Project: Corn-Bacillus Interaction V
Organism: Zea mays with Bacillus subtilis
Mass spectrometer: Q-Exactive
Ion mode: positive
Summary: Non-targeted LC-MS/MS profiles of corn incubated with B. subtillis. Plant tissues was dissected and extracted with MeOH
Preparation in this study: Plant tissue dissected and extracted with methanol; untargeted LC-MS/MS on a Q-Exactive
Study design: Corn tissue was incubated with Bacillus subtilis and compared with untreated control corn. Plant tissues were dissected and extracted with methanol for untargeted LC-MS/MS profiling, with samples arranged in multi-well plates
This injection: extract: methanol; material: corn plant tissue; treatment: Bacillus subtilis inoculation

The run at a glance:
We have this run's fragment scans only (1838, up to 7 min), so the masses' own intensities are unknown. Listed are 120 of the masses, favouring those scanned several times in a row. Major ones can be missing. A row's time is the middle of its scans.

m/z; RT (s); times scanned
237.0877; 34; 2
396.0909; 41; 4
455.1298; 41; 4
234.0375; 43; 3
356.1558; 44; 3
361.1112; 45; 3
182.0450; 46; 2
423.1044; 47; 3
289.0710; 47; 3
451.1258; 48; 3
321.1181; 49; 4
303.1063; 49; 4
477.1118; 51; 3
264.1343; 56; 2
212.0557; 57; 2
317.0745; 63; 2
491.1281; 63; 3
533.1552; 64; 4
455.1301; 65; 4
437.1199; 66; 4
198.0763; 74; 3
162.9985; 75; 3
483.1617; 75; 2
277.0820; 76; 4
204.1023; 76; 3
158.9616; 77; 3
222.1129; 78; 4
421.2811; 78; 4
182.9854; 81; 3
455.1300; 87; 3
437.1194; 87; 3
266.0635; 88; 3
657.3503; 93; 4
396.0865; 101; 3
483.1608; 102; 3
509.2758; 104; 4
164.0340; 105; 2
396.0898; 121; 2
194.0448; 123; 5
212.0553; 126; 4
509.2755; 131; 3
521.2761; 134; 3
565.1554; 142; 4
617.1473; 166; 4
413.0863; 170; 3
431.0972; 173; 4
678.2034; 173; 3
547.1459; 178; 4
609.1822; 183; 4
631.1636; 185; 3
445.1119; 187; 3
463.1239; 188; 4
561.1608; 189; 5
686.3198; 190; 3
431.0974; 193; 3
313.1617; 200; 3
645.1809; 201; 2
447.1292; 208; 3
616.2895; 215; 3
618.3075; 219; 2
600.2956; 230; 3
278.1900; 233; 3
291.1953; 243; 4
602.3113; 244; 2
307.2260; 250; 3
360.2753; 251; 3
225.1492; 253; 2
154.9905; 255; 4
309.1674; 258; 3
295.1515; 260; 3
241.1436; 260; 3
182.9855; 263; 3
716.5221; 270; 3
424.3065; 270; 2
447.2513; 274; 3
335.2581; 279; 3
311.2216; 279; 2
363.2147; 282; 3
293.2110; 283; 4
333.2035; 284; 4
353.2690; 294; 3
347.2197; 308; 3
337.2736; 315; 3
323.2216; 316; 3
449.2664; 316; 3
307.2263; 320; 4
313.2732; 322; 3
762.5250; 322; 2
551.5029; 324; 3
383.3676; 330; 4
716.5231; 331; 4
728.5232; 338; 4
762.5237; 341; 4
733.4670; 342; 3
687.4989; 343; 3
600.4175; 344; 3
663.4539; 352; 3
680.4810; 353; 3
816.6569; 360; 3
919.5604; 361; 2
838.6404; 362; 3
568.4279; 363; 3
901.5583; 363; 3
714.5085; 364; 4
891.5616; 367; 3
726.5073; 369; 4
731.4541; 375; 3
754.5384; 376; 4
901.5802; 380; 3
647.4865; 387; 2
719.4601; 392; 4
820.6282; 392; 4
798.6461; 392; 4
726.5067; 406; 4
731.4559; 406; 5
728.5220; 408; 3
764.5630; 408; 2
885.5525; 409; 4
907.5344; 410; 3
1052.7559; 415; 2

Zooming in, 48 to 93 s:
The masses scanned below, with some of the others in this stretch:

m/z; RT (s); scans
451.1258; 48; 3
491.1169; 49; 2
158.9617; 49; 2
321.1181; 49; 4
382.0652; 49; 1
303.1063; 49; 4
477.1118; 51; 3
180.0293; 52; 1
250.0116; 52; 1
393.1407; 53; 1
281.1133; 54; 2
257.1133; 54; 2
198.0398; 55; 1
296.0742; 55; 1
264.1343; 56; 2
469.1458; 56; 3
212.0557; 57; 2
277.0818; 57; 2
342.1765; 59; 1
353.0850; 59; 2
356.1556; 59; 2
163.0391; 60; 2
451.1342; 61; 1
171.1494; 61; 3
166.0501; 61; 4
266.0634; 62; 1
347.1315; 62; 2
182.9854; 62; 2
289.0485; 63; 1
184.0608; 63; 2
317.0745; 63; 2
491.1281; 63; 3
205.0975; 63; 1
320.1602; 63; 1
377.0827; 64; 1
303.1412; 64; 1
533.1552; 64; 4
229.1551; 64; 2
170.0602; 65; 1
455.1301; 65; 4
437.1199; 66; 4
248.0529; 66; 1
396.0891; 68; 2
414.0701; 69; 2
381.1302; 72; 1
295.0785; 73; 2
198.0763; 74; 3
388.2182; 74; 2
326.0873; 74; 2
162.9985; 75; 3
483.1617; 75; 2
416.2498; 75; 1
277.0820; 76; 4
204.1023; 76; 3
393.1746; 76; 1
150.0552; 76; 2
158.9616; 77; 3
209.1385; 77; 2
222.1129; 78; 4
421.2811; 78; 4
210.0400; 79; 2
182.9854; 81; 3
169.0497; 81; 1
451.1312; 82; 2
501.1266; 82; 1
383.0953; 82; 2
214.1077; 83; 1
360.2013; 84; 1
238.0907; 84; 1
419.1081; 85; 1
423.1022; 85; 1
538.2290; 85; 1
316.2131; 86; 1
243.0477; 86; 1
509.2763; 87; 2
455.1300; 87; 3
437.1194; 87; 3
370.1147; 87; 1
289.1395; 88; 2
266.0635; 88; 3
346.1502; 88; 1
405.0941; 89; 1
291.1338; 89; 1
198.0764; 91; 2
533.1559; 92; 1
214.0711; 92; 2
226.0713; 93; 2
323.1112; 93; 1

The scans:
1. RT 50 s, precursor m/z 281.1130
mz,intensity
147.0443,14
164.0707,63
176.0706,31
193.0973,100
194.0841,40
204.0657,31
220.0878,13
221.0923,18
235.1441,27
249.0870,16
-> Best ion formula, uncertain: C13H17N2O5+. (p = 0.61).
Fragment ions:
249.0870 = C12H13N2O4+
221.0923 = C11H13N2O3+
204.0657 = C11H10NO3+
193.0973 = C10H13N2O2+
176.0706 = C10H10NO2+
164.0707 = C9H10NO2+
147.0443 = C9H7O2+

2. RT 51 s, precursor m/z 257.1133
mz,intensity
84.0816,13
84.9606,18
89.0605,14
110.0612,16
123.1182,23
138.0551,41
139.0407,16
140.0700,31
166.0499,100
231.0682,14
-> Best ion formula, uncertain: C11H17N2O5+. (p = 0.51).
Fragment ions:
166.0499 = C8H8NO3+
140.0700 = C7H10NO2+
138.0551 = C7H8NO2+
89.0605 = C4H9O2+
84.0816 = C5H10N+

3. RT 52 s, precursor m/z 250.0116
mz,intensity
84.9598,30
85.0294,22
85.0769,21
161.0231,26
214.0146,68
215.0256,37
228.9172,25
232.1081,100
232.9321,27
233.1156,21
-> Best ion formula, uncertain: C9H9KNO5+. This ion alone may not settle the call. Much of the strong signal is not assigned to this ion.

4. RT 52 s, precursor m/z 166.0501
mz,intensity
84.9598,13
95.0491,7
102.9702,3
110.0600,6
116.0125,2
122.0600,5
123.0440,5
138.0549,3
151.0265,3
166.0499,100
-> The ion is C8H8NO3+. Possibly formed in the source. (p = 1.00).
Fragment ions:
166.0499 = C8H8NO3+ precursor
151.0265 = C7H5NO3+•
138.0549 = C7H8NO2+
123.0440 = C7H7O2+
122.0600 = C7H8NO+
110.0600 = C6H8NO+
95.0491 = C6H7O+

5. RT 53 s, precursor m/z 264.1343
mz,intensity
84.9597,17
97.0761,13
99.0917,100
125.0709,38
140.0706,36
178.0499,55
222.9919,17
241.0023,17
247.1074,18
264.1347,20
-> Likely formula C13H17N3O3 ([M+H]+, ion C13H18N3O3+). (p = 0.84).
Fragment ions:
264.1347 = C13H18N3O3+ precursor
247.1074 = C13H15N2O3+
178.0499 = C9H8NO3+
140.0706 = C7H10NO2+
125.0709 = C6H9N2O+
99.0917 = C5H11N2+
97.0761 = C5H9N2+

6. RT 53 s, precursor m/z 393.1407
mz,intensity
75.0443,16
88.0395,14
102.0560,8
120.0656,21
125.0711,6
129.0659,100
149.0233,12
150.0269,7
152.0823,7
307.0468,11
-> Low-mass fragments fit 152.0823 C7H10N3O+, 129.0659 C5H9N2O2+, 125.0711 C6H9N2O+, 120.0656 C4H10NO3+, 88.0395 C3H6NO2+, 75.0443 C3H7O2+. Formula candidates: C17H21N4O7+ 0.23. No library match.

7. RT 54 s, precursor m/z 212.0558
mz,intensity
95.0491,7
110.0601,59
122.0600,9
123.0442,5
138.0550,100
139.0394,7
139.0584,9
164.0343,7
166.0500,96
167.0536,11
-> [M+H]+ of C9H9NO5, probably DIMBOA, COc1ccc2c(c1)OC(O)C(=O)N2O. (p = 0.78).
Possible structures for C9H9NO5 [M+H]+ (probability):
DIMBOA, COc1ccc2c(c1)OC(O)C(=O)N2O (0.78)
something else (0.22)
Fragment ions:
166.0500 = C8H8NO3+
164.0343 = C8H6NO3+
139.0394 = C7H7O3+
138.0550 = C7H8NO2+
123.0442 = C7H7O2+
122.0600 = C7H8NO+
110.0601 = C6H8NO+
95.0491 = C6H7O+

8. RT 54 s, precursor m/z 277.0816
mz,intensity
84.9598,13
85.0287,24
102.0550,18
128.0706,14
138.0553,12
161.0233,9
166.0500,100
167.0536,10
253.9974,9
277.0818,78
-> Formula candidates: C13H13N2O5+ 0.87. If right, neutral C13H12N2O5, [M+H]+. Assuming C13H13N2O5+: assigned product ions: 166.0500 C8H8NO3+, 161.0233 C9H5O3+, 138.0553 C7H8NO2+, 102.0550 C4H8NO2+, 85.0287 C4H5O2+. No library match.

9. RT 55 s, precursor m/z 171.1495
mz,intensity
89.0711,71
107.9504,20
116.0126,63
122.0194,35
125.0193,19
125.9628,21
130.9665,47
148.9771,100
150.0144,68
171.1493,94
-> Best ion formula, uncertain: C9H19N2O+. A better scan would help confirm this. Much of the strong signal is not assigned to this ion.

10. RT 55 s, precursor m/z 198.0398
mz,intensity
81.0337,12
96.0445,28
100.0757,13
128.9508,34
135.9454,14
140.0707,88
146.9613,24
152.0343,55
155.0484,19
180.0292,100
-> Likely formula C8H7NO5 ([M+H]+, ion C8H8NO5+). Much of the strong signal is not assigned to this ion.

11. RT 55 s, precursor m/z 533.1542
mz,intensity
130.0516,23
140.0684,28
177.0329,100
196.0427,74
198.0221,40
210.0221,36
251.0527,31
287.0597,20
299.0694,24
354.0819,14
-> Likely formula C20H28N4O11S ([M+H]+, ion C20H29N4O11S+). (p = 0.79).
Fragment ions:
299.0694 = C12H15N2O5S+
287.0597 = C13H11N4O2S+
251.0527 = C16H11OS+
210.0221 = C9H8NO3S+
198.0221 = C8H8NO3S+
196.0427 = C9H10NO2S+
140.0684 = C5H8N4O+•

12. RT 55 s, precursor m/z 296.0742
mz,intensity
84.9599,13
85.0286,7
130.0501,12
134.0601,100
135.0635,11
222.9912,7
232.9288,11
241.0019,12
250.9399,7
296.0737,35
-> Low-mass fragments fit 130.0501 C5H8NO3+, 85.0286 C4H5O2+. No confident formula. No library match.

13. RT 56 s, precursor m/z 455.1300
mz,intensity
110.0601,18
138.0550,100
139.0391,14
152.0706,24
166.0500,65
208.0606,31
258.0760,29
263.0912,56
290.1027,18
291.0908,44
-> Formula candidates: C20H27N2O6S2+ 0.51. If right, neutral C20H26N2O6S2, [M+H]+. Assuming C20H27N2O6S2+: peaks explained: 291.0908 C12H19O6S+, 263.0912 C14H15O5+, 258.0760 C14H12NO4+, 208.0606 C10H10NO4+, 166.0500 C8H8NO3+, 152.0706 C8H10NO2+, 139.0391 C7H7O3+, 138.0550 C7H8NO2+, 110.0601 C6H8NO+. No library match.

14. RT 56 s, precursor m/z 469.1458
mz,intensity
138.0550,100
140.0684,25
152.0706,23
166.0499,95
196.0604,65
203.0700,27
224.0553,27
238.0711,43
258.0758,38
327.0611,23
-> Low-mass fragments fit 152.0706 C8H10NO2+, 138.0550 C7H8NO2+. No confident formula. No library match.

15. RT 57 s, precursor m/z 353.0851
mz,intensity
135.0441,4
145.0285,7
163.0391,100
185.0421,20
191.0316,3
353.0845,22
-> Likely Vanillic acid 4-beta-d-glucoside, COc1cc(C(=O)O)ccc1OC1OC(CO)C(O)C(O)C1O or a close isomer (C14H18O9, [M+Na]+). (p = 0.78).
Possible structures for C14H18O9 [M+Na]+ (probability):
Vanillic acid 4-beta-d-glucoside, COc1cc(C(=O)O)ccc1OC1OC(CO)C(O)C(O)C1O (0.10)
something else (0.90)
Fragment ions:
353.0845 = C14H18NaO9+ precursor
185.0421 = C6H10NaO5+
163.0391 = C9H7O3+
145.0285 = C9H5O2+
135.0441 = C8H7O2+

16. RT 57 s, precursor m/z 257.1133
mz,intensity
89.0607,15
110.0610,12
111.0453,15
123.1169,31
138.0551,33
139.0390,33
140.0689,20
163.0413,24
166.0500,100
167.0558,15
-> Best ion formula, uncertain: C11H17N2O5+. (p = 0.51).
Fragment ions:
166.0500 = C8H8NO3+
139.0390 = C7H7O3+
138.0551 = C7H8NO2+
123.1169 = C9H15+
110.0610 = C6H8NO+
89.0607 = C4H9O2+

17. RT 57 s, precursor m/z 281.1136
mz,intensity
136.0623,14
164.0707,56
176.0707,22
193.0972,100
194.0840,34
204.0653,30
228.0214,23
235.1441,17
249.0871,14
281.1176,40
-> Best ion formula, uncertain: C13H17N2O5+. (p = 0.61).
Fragment ions:
249.0871 = C12H13N2O4+
204.0653 = C11H10NO3+
193.0972 = C10H13N2O2+
176.0707 = C10H10NO2+
164.0707 = C9H10NO2+
136.0623 = C7H8N2O+•

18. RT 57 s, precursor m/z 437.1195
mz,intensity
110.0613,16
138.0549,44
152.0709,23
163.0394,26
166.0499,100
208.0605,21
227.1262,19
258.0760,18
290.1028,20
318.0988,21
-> Low-mass fragments fit 152.0709 C8H10NO2+, 138.0549 C7H8NO2+. No confident formula. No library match.

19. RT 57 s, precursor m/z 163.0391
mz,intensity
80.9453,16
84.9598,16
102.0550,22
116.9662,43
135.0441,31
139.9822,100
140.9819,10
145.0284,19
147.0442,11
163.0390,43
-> Best ion formula, uncertain: C9H7O3+. Much of the strong signal is not assigned to this ion.

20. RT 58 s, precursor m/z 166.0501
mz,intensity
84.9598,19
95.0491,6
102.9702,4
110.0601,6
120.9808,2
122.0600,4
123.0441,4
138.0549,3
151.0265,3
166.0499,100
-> The ion is C8H8NO3+. Possibly formed in the source. (p = 0.98).
Fragment ions:
166.0499 = C8H8NO3+ precursor
151.0265 = C7H5NO3+•
138.0549 = C7H8NO2+
123.0441 = C7H7O2+
122.0600 = C7H8NO+
110.0601 = C6H8NO+
95.0491 = C6H7O+

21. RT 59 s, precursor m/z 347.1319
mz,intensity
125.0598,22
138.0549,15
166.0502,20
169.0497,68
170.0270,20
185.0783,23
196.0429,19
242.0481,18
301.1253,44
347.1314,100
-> Likely formula C13H24O9 ([M+Na]+, ion C13H24NaO9+). A better scan would help confirm this. (p = 0.90).
Fragment ions:
347.1314 = C13H24NaO9+ precursor
301.1253 = C12H22NaO7+
185.0783 = C7H14NaO4+
169.0497 = C8H9O4+
125.0598 = C7H9O2+

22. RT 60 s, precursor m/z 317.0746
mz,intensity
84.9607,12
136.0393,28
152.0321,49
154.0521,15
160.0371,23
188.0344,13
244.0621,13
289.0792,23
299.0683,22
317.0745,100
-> Precursor loses CO to 289.0792. Formula candidates: C13H14N2NaO6+ 0.14. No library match.

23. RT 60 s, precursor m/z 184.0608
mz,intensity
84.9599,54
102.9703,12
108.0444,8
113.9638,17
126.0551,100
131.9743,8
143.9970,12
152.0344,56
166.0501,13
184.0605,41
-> Likely formula C8H9NO4 ([M+H]+, ion C8H10NO4+). (p = 0.87).
Fragment ions:
184.0605 = C8H10NO4+ precursor
166.0501 = C8H8NO3+
152.0344 = C7H6NO3+
126.0551 = C6H8NO2+
108.0444 = C6H6NO+

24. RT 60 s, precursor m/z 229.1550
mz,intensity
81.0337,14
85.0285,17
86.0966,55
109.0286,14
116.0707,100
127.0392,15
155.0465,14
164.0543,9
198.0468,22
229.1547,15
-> Likely formula C11H20N2O3 ([M+H]+, ion C11H21N2O3+). (p = 0.93).
Possible structures for C11H20N2O3 [M+H]+ (probability):
Leucylproline, CC(C)CC(N)C(=O)N1CCCC1C(=O)O (0.08)
H-Ile-Pro-OH, CCC(C)C(N)C(=O)N1CCCC1C(=O)O (0.05)
something else (0.87)
Fragment ions:
229.1547 = C11H21N2O3+ precursor
127.0392 = C6H7O3+
116.0707 = C5H10NO2+
109.0286 = C6H5O2+
86.0966 = C5H12N+
85.0285 = C4H5O2+
81.0337 = C5H5O+

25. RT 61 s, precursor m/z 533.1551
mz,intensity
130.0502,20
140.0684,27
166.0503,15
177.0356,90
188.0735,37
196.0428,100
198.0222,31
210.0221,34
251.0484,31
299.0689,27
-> Likely formula C20H28N4O11S ([M+H]+, ion C20H29N4O11S+). (p = 0.80).
Fragment ions:
299.0689 = C12H15N2O5S+
210.0221 = C9H8NO3S+
198.0222 = C8H8NO3S+
196.0428 = C9H10NO2S+
188.0735 = C8H14NO2S+
177.0356 = C8H7N3S+•
166.0503 = C8H8NO3+
140.0684 = C5H8N4O+•
130.0502 = C5H8NO3+

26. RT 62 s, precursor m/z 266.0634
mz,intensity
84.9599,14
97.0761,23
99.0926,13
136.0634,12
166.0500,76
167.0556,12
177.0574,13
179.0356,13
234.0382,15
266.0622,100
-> Best ion formula, uncertain: C10H13NNaO6+. This ion alone may not settle the call.

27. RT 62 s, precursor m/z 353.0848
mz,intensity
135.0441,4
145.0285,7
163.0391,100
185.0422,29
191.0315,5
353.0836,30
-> Likely Vanillic acid 4-beta-d-glucoside, COc1cc(C(=O)O)ccc1OC1OC(CO)C(O)C(O)C1O or a close isomer (C14H18O9, [M+Na]+). (p = 0.78).
Possible structures for C14H18O9 [M+Na]+ (probability):
Vanillic acid 4-beta-d-glucoside, COc1cc(C(=O)O)ccc1OC1OC(CO)C(O)C(O)C1O (0.10)
something else (0.90)
Fragment ions:
353.0836 = C14H18NaO9+ precursor
191.0315 = C8H8NaO4+
185.0422 = C6H10NaO5+
163.0391 = C9H7O3+
145.0285 = C9H5O2+
135.0441 = C8H7O2+

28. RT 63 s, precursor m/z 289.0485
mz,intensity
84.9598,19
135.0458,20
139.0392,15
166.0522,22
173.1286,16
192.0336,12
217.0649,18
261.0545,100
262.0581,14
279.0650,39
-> Precursor loses CO to 261.0545. Low-mass fragments fit 139.0392 C7H7O3+. No confident formula. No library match.

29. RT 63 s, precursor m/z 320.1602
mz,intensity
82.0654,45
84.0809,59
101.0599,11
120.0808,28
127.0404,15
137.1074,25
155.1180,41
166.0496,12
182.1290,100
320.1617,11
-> Low-mass fragments fit 155.1180 C8H15N2O+, 137.1074 C8H13N2+, 120.0808 C8H10N+, 101.0599 C5H9O2+, 84.0809 C5H10N+, 82.0654 C5H8N+. Commonly read as 120.0808 (phenylalanine immonium), 84.0809 (lysine or pipecolate immonium), though other structures fit. Formula candidates: C16H22N3O4+ 0.44. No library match.

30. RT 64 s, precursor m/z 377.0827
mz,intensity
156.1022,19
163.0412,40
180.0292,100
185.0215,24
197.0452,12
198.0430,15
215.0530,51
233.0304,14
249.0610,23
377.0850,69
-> Best ion formula, uncertain: C16H18NaO9+.

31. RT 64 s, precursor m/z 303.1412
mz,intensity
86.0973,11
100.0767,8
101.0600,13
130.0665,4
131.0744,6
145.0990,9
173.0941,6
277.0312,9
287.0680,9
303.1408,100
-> Low-mass fragments fit 101.0600 C5H9O2+. No confident formula. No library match.

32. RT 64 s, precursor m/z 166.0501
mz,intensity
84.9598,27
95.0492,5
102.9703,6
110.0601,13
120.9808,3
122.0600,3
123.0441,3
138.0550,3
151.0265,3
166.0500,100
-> Probably not a sample metabolite as such: calcium adduct ion, CaC2H12N3O3+. (p = 0.59)

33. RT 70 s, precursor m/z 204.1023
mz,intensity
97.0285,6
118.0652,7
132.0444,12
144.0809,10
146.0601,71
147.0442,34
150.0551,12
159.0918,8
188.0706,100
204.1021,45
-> The ion is C12H14NO2+. (p = 1.00).
Possible structures for C12H13NO2 [M+H]+ (probability):
N-cyclopropyl-3-(4-hydroxyphenyl)prop-2-enamide, O=C(C=Cc1ccc(O)cc1)NC1CC1 (0.45)
4-(5-hydroxy-1H-indol-3-yl)butan-2-one, CC(=O)CCc1c[nH]c2ccc(O)cc12 (0.05)
3-(4-hydroxyphenyl)-N-prop-2-enylprop-2-enamide, C=CCNC(=O)C=Cc1ccc(O)cc1 (0.05)
something else (0.45)
Fragment ions:
204.1021 = C12H14NO2+ precursor
188.0706 = C11H10NO2+
150.0551 = C8H8NO2+
147.0442 = C9H7O2+
146.0601 = C9H8NO+
144.0809 = C10H10N+
132.0444 = C8H6NO+
118.0652 = C8H8N+
97.0285 = C5H5O2+

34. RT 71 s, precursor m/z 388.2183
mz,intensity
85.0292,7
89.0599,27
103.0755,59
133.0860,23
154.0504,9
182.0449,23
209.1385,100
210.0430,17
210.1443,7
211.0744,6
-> The ion is C15H34NO10+. (p = 0.99). Likely class: Organooxygen compounds.
Fragment ions:
209.1385 = C9H21O5+
182.0449 = C8H8NO4+
154.0504 = C7H8NO3+
133.0860 = C6H13O3+
103.0755 = C5H11O2+
89.0599 = C4H9O2+
85.0292 = C4H5O2+

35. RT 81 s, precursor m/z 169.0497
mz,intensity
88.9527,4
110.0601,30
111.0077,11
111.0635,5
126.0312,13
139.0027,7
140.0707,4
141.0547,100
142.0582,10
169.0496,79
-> Likely formula C8H8O4 ([M+H]+, ion C8H9O4+). (p = 0.97). Likely class: Organooxygen compounds.
Fragment ions:
169.0496 = C8H9O4+ precursor
141.0547 = C7H9O3+
126.0312 = C6H6O3+•
111.0077 = C5H3O3+

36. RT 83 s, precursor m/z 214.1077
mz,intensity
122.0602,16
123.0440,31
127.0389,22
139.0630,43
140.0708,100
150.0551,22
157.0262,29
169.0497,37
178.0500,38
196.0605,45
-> The ion is C10H16NO4+. (p = 0.90).
Fragment ions:
169.0497 = C8H9O4+
150.0551 = C8H8NO2+
140.0708 = C7H10NO2+
139.0630 = C7H9NO2+•
127.0389 = C6H7O3+
123.0440 = C7H7O2+
122.0602 = C7H8NO+

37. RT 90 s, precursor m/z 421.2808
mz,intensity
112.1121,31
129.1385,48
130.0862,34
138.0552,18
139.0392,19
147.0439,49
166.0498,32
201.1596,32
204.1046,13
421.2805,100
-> Likely formula C22H36N4O4 ([M+H]+, ion C22H37N4O4+). (p = 0.85).
Fragment ions:
421.2805 = C22H37N4O4+ precursor
201.1596 = C10H21N2O2+
166.0498 = C8H8NO3+
147.0439 = C9H7O2+
139.0392 = C7H7O3+
138.0552 = C7H8NO2+
130.0862 = C6H12NO2+
129.1385 = C7H17N2+
112.1121 = C7H14N+

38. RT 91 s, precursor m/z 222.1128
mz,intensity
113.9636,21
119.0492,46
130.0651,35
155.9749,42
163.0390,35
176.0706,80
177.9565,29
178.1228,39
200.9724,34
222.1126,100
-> The ion is C12H16NO3+.

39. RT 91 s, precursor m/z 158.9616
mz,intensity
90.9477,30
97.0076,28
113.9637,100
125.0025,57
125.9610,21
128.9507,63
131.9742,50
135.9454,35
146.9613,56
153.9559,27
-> Reads as salt cluster ion. (p = 0.80)

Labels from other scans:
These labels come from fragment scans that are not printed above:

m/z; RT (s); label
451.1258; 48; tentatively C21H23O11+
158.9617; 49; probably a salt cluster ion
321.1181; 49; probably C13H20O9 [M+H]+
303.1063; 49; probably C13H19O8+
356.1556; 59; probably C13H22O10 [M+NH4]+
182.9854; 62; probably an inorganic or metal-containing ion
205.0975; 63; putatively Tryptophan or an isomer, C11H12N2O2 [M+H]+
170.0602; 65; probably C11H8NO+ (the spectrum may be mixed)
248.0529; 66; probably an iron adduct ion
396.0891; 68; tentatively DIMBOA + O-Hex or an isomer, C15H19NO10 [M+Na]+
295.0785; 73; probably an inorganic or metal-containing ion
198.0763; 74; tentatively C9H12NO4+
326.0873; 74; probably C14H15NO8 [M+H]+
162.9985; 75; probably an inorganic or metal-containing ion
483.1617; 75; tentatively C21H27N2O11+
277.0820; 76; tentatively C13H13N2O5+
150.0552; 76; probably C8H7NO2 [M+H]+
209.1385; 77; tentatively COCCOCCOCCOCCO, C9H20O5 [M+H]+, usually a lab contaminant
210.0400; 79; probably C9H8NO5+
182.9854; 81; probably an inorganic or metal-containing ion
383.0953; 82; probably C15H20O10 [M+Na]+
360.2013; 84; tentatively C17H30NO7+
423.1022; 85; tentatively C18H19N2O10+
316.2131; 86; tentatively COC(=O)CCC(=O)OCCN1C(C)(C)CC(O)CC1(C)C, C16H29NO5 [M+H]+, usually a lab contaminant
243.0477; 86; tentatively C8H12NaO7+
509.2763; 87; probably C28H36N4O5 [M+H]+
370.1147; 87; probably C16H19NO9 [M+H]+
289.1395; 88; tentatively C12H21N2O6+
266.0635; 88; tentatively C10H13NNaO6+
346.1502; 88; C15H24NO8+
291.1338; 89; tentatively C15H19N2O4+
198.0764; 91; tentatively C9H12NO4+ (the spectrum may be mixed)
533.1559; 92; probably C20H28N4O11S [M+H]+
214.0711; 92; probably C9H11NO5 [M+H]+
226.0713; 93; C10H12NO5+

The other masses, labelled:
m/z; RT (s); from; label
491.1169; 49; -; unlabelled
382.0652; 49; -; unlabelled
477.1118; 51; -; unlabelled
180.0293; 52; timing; probably [M+H-H2O]+ of the molecule that gives 198.0398 (C8H7NO5)
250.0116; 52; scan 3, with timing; probably [M+K]+ of the molecule that gives 212.0557 (likely DIMBOA)
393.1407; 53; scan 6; unlabelled
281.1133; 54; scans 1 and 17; tentatively C13H17N2O5+
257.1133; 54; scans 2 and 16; tentatively C11H17N2O5+
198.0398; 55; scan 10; probably C8H7NO5 [M+H]+ (the spectrum may be mixed)
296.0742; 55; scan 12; unlabelled
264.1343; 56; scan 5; probably C13H17N3O3 [M+H]+
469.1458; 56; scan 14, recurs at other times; unlabelled (perhaps background, or a peak's tail)
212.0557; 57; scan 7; likely DIMBOA, C9H9NO5 [M+H]+
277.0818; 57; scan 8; unlabelled
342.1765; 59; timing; probably [M+NH4]+ of the molecule that gives 347.1315 (C13H24O9)
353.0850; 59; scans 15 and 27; likely Vanillic acid 4-beta-d-glucoside or an isomer, C14H18O9 [M+Na]+
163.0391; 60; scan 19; tentatively C9H7O3+ (the spectrum may be mixed)
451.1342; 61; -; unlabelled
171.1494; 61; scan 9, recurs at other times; tentatively C9H19N2O+ (the spectrum may be mixed) (perhaps background, or a peak's tail)
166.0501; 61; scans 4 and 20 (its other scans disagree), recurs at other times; C8H8NO3+ (perhaps background, or a peak's tail)
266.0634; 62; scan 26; tentatively C10H13NNaO6+
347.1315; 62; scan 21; probably C13H24O9 [M+Na]+
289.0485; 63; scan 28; unlabelled
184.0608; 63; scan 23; probably C8H9NO4 [M+H]+
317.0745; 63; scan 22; unlabelled
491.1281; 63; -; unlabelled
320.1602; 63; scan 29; unlabelled
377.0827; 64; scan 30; tentatively C16H18NaO9+
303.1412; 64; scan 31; unlabelled
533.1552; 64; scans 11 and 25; probably C20H28N4O11S [M+H]+
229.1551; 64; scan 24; probably C11H20N2O3 [M+H]+
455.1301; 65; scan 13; unlabelled
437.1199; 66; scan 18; unlabelled
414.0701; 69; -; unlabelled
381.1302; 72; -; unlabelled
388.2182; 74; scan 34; C15H34NO10+
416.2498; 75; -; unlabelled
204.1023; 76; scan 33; C12H14NO2+
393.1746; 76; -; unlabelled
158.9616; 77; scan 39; probably a salt cluster ion
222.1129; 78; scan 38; probably C12H16NO3+
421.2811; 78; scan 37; probably C22H36N4O4 [M+H]+
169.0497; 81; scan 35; probably C8H8O4 [M+H]+
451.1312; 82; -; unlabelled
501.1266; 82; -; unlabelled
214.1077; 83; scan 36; C10H16NO4+
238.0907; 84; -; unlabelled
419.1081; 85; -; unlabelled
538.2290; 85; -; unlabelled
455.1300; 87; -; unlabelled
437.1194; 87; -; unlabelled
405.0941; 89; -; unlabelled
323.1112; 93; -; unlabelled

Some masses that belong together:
- At 55 s, 2 masses probably come from one molecule, C8H7NO5: 198.0398 [M+H]+ and 180.0293 [M+H-H2O]+.
- At 57 s, 2 masses probably come from one molecule, likely DIMBOA (C9H9NO5): 212.0557 [M+H]+ and 250.0116 [M+K]+.
- At 62 s, 2 masses probably come from one molecule, C13H24O9: 347.1315 [M+Na]+ and 342.1765 [M+NH4]+.